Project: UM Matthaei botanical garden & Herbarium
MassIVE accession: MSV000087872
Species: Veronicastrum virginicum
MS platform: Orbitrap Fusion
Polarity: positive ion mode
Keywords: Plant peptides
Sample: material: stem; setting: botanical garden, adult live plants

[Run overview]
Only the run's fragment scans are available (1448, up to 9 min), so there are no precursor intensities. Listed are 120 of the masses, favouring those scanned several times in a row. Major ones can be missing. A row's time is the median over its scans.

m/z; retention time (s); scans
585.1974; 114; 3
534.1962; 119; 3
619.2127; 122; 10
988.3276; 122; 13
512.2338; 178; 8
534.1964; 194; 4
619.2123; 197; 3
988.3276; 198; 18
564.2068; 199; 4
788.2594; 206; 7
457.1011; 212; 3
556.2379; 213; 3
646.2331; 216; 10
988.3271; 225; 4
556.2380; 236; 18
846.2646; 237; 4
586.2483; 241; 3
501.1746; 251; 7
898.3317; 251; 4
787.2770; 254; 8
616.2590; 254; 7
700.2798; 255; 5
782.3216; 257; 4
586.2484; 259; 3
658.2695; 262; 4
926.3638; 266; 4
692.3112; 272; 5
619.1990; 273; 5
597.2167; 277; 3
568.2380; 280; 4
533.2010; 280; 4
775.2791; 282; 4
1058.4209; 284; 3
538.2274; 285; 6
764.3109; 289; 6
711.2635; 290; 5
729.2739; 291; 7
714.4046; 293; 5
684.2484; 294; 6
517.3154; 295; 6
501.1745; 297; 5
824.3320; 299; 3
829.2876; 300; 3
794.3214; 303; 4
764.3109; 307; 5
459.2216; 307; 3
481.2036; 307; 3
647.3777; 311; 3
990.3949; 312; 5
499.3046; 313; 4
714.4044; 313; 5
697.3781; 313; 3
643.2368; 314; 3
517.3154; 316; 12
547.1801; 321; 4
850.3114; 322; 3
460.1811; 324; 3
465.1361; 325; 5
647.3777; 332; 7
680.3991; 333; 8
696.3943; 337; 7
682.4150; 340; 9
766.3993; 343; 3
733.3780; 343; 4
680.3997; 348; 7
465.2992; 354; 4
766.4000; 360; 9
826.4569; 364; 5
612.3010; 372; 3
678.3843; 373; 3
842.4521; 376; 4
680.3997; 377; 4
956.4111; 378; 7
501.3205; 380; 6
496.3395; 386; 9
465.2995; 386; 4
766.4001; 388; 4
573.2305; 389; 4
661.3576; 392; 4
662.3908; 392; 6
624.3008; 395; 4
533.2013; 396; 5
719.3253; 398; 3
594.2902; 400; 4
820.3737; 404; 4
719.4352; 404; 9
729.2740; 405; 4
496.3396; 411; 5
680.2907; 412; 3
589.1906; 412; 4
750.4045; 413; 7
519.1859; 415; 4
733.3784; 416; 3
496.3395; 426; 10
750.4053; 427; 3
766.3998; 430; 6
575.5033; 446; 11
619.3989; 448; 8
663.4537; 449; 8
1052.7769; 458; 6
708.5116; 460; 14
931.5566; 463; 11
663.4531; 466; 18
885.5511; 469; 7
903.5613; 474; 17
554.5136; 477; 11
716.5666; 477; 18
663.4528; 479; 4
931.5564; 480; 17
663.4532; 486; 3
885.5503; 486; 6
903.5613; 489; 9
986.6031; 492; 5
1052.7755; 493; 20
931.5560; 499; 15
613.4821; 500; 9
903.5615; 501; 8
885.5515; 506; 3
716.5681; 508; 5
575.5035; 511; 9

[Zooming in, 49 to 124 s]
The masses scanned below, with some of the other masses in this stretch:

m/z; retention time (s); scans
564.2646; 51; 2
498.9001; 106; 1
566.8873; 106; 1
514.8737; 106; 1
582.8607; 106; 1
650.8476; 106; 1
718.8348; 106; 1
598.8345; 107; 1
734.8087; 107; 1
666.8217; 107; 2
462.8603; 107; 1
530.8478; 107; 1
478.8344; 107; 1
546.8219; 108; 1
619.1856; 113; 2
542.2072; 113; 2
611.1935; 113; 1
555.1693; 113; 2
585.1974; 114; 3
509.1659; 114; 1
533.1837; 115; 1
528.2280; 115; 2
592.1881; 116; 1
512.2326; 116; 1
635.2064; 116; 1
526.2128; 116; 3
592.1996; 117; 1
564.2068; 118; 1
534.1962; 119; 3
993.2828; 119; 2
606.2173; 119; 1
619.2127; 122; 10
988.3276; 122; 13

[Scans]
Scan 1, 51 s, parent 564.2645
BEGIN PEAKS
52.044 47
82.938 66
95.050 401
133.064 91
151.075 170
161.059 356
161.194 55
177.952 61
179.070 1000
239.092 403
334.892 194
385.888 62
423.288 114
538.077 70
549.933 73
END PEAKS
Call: Likely formula C25H38O13 ([M+NH4]+, ion C25H42NO13+). Class: Prenol lipids.
Peaks: 95.050 = C6H7O+ | 133.064 = C9H9O+ | 151.075 = C9H11O2+ | 161.059 = C10H9O2+ | 179.070 = C10H11O3+ | 239.092 = C12H15O5+

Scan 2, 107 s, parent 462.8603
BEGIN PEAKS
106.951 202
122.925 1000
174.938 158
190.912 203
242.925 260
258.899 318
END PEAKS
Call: Likely inorganic or metal-containing ion.

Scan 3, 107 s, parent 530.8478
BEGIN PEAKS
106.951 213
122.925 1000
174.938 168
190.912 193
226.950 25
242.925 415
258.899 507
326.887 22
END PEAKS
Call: Likely inorganic or metal-containing ion.

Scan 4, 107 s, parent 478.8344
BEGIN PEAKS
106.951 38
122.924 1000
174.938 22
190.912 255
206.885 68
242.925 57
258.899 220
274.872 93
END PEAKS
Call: Likely inorganic or metal-containing ion.

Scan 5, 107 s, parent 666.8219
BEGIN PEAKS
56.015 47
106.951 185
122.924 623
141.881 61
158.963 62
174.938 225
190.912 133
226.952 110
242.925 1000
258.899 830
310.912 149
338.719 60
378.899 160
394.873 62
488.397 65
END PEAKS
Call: Likely inorganic or metal-containing ion.

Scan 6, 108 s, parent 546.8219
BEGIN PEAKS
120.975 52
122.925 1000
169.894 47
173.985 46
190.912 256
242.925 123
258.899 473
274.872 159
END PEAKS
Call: Likely inorganic or metal-containing ion.

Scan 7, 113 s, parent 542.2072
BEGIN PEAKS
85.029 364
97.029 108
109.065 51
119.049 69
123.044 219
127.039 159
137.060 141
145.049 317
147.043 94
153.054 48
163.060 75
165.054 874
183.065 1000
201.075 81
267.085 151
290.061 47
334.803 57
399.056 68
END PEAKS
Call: Likely formula C21H32O15 ([M+NH4]+, ion C21H36NO15+).
Peaks: 85.029 = C4H5O2+ | 97.029 = C5H5O2+ | 109.065 = C7H9O+ | 119.049 = C8H7O+ | 123.044 = C7H7O2+ | 127.039 = C6H7O3+ | 137.060 = C8H9O2+ | 145.049 = C6H9O4+ | 147.043 = C9H7O2+ | 153.054 = C8H9O3+ | 163.060 = C6H11O5+ | 165.054 = C9H9O3+ | 183.065 = C9H11O4+ | 201.075 = C9H13O5+

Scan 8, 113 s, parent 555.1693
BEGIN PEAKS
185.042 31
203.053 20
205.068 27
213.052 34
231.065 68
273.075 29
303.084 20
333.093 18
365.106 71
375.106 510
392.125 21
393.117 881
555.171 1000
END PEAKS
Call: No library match. Tentative formulas, best first: C23H32NaO14+, score 0.70. If right, neutral C23H32O14, [M+Na]+. If C23H32NaO14+: fragment formulas: 375.106 C17H20NaO8+, 365.106 C12H22NaO11+, 231.065 C13H11O4+. Losses from the precursor: C6H10O5 to 393.117, C6H12O6 to 375.106.

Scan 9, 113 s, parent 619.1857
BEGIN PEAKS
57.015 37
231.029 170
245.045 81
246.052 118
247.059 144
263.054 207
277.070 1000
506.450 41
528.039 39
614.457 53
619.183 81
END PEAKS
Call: Tentative composition C26H35O17+.
Peaks: 231.029 = C12H7O5+ | 245.045 = C13H9O5+ | 246.052 = C13H10O5+• | 247.059 = C13H11O5+ | 277.070 = C14H13O6+ | 619.183 = C26H35O17+ (precursor)

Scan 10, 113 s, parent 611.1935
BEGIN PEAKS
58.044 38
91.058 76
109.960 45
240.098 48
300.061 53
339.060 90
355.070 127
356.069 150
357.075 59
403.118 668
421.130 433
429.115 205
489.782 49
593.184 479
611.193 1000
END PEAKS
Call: Tentative composition C26H36NaO15+. Another ion of the same compound would help confirm this.
Peaks: 429.115 = C20H22NaO9+ loss of C6H14O6 | 593.184 = C26H34NaO14+ loss of H2O | 611.193 = C26H36NaO15+ (precursor)

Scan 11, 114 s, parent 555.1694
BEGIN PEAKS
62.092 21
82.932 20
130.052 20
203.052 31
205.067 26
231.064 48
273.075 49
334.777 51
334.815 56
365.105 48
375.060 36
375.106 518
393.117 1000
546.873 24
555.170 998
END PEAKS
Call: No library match. Tentative formulas, best first: C23H32NaO14+, score 0.38. Losses from the precursor: C6H10O5 to 393.117, C6H12O6 to 375.106.

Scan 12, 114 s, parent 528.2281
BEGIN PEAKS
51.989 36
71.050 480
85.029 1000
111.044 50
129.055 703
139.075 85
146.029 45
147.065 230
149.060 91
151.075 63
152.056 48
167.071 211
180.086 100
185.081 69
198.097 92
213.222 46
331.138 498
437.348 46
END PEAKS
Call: Tentative composition C21H38NO14+.
Peaks: 71.050 = C4H7O+ | 85.029 = C4H5O2+ | 111.044 = C6H7O2+ | 129.055 = C6H9O3+ | 139.075 = C8H11O2+ | 147.065 = C6H11O4+ | 149.060 = C9H9O2+ | 151.075 = C9H11O2+ | 152.056 = C4H10NO5+ | 167.071 = C9H11O3+ | 180.086 = C6H14NO5+ | 185.081 = C9H13O4+ | 198.097 = C6H16NO6+ | 213.222 = C14H29O+ | 331.138 = C15H23O8+ loss of C6H15NO6
Possible structures (probability): CC(=O)NC1C(C)OC(CO)C(OC2OC(CO)C(O)C(O)C2O)C1OC1OC(C)C(O)C(O)C1O as [M+H]+ 5% | C#CCOC1OC(CO)C(OC2OC(C)C(O)C(O)C2O)C(O)C1OC1OC(C)C(O)C(O)C1O as [M+NH4]+ 5% | COC1OC(C)C(O)C(O)C1OC1OC(CO)C(O)C(OC2OC(C)C(O)C(O)C2O)C1NC(C)=O as [M+H]+ 4% | not listed 86%

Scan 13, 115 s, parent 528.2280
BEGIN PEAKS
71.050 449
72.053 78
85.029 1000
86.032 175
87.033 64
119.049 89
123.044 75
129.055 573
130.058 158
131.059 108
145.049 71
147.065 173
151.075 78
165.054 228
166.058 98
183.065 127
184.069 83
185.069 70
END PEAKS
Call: Tentative composition C21H38NO14+.
Peaks: 71.050 = C4H7O+ | 85.029 = C4H5O2+ | 119.049 = C8H7O+ | 123.044 = C7H7O2+ | 129.055 = C6H9O3+ | 145.049 = C6H9O4+ | 147.065 = C6H11O4+ | 151.075 = C9H11O2+ | 165.054 = C9H9O3+ | 183.065 = C9H11O4+

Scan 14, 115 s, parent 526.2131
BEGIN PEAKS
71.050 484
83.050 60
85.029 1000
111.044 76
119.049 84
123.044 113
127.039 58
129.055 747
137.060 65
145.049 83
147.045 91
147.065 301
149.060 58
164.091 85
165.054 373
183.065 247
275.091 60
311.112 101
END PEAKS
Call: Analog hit: Hexopyranoside, 3,4-dimethoxyphenyl 6-O-(6-deoxy-alpha-L-mannopyranosyl)- | COc1ccc(OC2OC(COC3OC(C)C(O)C(O)C3O)C(O)C(O)C2O)cc1OC | [M+NH4]+ | delta +46.0055 | +CH2O2. Likely C21H32O14, observed as [M+NH4]+. The scaffold is a hypothesis.
Peaks: 71.050 = C4H7O+ | 83.050 = C5H7O+ | 85.029 = C4H5O2+ | 111.044 = C6H7O2+ | 123.044 = C7H7O2+ | 127.039 = C6H7O3+ | 129.055 = C6H9O3+ | 145.049 = C6H9O4+ | 147.065 = C6H11O4+ | 164.091 = C6H14NO4+

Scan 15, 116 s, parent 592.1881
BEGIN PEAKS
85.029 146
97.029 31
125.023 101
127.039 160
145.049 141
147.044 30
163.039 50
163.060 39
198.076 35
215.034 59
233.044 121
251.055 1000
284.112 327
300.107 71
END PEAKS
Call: Ion formula C24H34NO16+; adduct and structure open.
Peaks: 85.029 = C4H5O2+ | 125.023 = C6H5O3+ | 127.039 = C6H7O3+ | 145.049 = C6H9O4+ | 163.039 = C9H7O3+ | 215.034 = C12H7O4+ | 233.044 = C12H9O5+ | 251.055 = C12H11O6+ | 284.112 = C13H18NO6+ | 300.107 = C13H18NO7+

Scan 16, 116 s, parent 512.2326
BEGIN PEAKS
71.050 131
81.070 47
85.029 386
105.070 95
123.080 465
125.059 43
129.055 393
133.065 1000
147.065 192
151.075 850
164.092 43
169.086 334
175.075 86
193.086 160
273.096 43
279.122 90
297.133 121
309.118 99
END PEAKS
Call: Likely formula C21H34O13 ([M+NH4]+, ion C21H38NO13+). Class: Prenol lipids.
Peaks: 71.050 = C4H7O+ | 81.070 = C6H9+ | 85.029 = C4H5O2+ | 105.070 = C8H9+ | 123.080 = C8H11O+ | 125.059 = C7H9O2+ | 129.055 = C6H9O3+ | 133.065 = C9H9O+ | 147.065 = C6H11O4+ | 151.075 = C9H11O2+ | 164.092 = C6H14NO4+ | 169.086 = C9H13O3+ | 175.075 = C11H11O2+ | 193.086 = C11H13O3+ | 273.096 = C12H17O7+ | 279.122 = C15H19O5+ | 309.118 = C12H21O9+

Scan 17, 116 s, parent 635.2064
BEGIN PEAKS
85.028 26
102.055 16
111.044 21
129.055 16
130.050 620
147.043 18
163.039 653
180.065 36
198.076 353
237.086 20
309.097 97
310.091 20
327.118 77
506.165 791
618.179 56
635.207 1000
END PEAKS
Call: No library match. Tentative formulas, best first: C29H35N2O14+, score 0.18; C24H35N4O16+, score 0.15. Losses from the precursor: C5H7NO3 to 506.165. Small ions: 130.050 C5H8NO3+.

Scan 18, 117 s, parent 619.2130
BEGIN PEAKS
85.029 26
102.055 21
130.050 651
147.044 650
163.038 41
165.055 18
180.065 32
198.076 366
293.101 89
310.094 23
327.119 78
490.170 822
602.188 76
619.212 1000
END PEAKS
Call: Tentative composition C29H35N2O13+. Class: Carboxylic acids and derivatives.
Peaks: 130.050 = C5H8NO3+ | 147.044 = C9H7O2+ | 163.038 = C9H7O3+ | 198.076 = C9H12NO4+ | 293.101 = C15H17O6+ | 327.119 = C14H19N2O7+ | 490.170 = C24H28NO10+ loss of C5H7NO3 | 602.188 = C29H32NO13+ loss of NH3 | 619.212 = C29H35N2O13+ (precursor)

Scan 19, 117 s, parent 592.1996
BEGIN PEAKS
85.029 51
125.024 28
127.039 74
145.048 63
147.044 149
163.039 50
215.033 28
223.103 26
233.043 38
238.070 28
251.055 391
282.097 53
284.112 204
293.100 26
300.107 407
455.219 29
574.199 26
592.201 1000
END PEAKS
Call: Tentative composition C26H35NNaO13+. Another ion of the same compound would help confirm this.
Peaks: 85.029 = C4H5O2+ | 125.024 = C6H5O3+ | 127.039 = C6H7O3+ | 147.044 = C9H7O2+ | 163.039 = C9H7O3+ | 215.033 = C10H8NaO4+ | 233.043 = C10H10NaO5+ | 238.070 = C9H13NNaO5+ | 251.055 = C12H11O6+ | 282.097 = C13H16NO6+ | 284.112 = C13H18NO6+ | 293.100 = C13H18NaO6+ | 592.201 = C26H35NNaO13+ (precursor)

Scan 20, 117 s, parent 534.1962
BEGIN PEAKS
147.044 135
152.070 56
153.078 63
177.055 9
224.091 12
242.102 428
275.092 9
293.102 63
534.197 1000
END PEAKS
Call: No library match. Tentative formulas, best first: C26H32NO11+, score 0.83. If C26H32NO11+: assigned ions: 293.102 C15H17O6+, 242.102 C11H16NO5+, 152.070 C8H10NO2+, 147.044 C9H7O2+.

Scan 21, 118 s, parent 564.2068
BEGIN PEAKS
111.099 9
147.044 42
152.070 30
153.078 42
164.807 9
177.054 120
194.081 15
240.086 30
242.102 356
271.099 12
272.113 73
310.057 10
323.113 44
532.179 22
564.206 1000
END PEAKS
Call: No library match. Tentative formulas, best first: C27H34NO12+, score 0.71. If C27H34NO12+: fragments: 532.179 C26H30NO11+, 323.113 C16H19O7+, 272.113 C12H18NO6+, 242.102 C11H16NO5+, 240.086 C11H14NO5+, 194.081 C10H12NO3+, 177.054 C10H9O3+, 152.070 C8H10NO2+, 147.044 C9H7O2+.

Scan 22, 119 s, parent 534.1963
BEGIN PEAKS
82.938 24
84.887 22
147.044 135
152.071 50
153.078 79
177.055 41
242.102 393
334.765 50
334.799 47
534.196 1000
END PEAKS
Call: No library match. Tentative formulas, best first: C26H32NO11+, score 0.66. If C26H32NO11+: fragments: 242.102 C11H16NO5+, 177.055 C10H9O3+, 152.071 C8H10NO2+, 147.044 C9H7O2+.

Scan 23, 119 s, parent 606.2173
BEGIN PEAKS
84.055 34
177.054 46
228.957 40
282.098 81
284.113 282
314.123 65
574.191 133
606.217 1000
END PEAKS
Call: Ion formula C29H36NO13+; adduct and structure open. A better scan would help confirm this.
Peaks: 177.054 = C10H9O3+ | 282.098 = C13H16NO6+ | 284.113 = C13H18NO6+ | 314.123 = C14H20NO7+ | 574.191 = C28H32NO12+ loss of CH4O | 606.217 = C29H36NO13+ (precursor)

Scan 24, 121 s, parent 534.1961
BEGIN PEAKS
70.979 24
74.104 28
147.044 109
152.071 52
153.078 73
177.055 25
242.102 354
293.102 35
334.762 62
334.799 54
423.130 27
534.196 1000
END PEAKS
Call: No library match. Tentative formulas, best first: C26H32NO11+, score 0.66. If C26H32NO11+: assigned ions: 423.130 C20H23O10+, 293.102 C15H17O6+, 242.102 C11H16NO5+, 177.055 C10H9O3+, 152.071 C8H10NO2+, 147.044 C9H7O2+.

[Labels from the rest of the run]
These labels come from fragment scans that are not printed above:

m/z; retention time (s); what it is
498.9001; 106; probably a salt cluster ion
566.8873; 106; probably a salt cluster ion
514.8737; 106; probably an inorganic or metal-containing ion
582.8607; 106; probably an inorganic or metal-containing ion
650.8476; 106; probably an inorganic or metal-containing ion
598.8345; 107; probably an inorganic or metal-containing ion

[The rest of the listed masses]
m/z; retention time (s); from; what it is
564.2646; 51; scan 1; probably C25H38O13 [M+NH4]+
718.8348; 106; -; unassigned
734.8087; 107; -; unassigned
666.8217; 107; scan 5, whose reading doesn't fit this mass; unassigned
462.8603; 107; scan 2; probably an inorganic or metal-containing ion
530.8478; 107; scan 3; probably an inorganic or metal-containing ion
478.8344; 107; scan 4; probably an inorganic or metal-containing ion
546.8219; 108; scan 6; probably an inorganic or metal-containing ion
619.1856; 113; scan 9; tentatively C26H35O17+
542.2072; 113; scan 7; probably C21H32O15 [M+NH4]+
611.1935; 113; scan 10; tentatively C26H36NaO15+
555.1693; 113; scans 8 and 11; unassigned
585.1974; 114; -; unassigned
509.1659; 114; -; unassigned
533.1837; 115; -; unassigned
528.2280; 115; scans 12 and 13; tentatively C21H38NO14+
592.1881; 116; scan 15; C24H34NO16+
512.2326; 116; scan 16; probably C21H34O13 [M+NH4]+
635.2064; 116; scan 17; unassigned
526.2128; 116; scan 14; probably C21H32O14 [M+NH4]+
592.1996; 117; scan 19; tentatively C26H35NNaO13+
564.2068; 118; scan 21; unassigned
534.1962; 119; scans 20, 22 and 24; unassigned
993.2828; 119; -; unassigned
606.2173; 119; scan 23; probably C29H36NO13+
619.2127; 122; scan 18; tentatively C29H35N2O13+
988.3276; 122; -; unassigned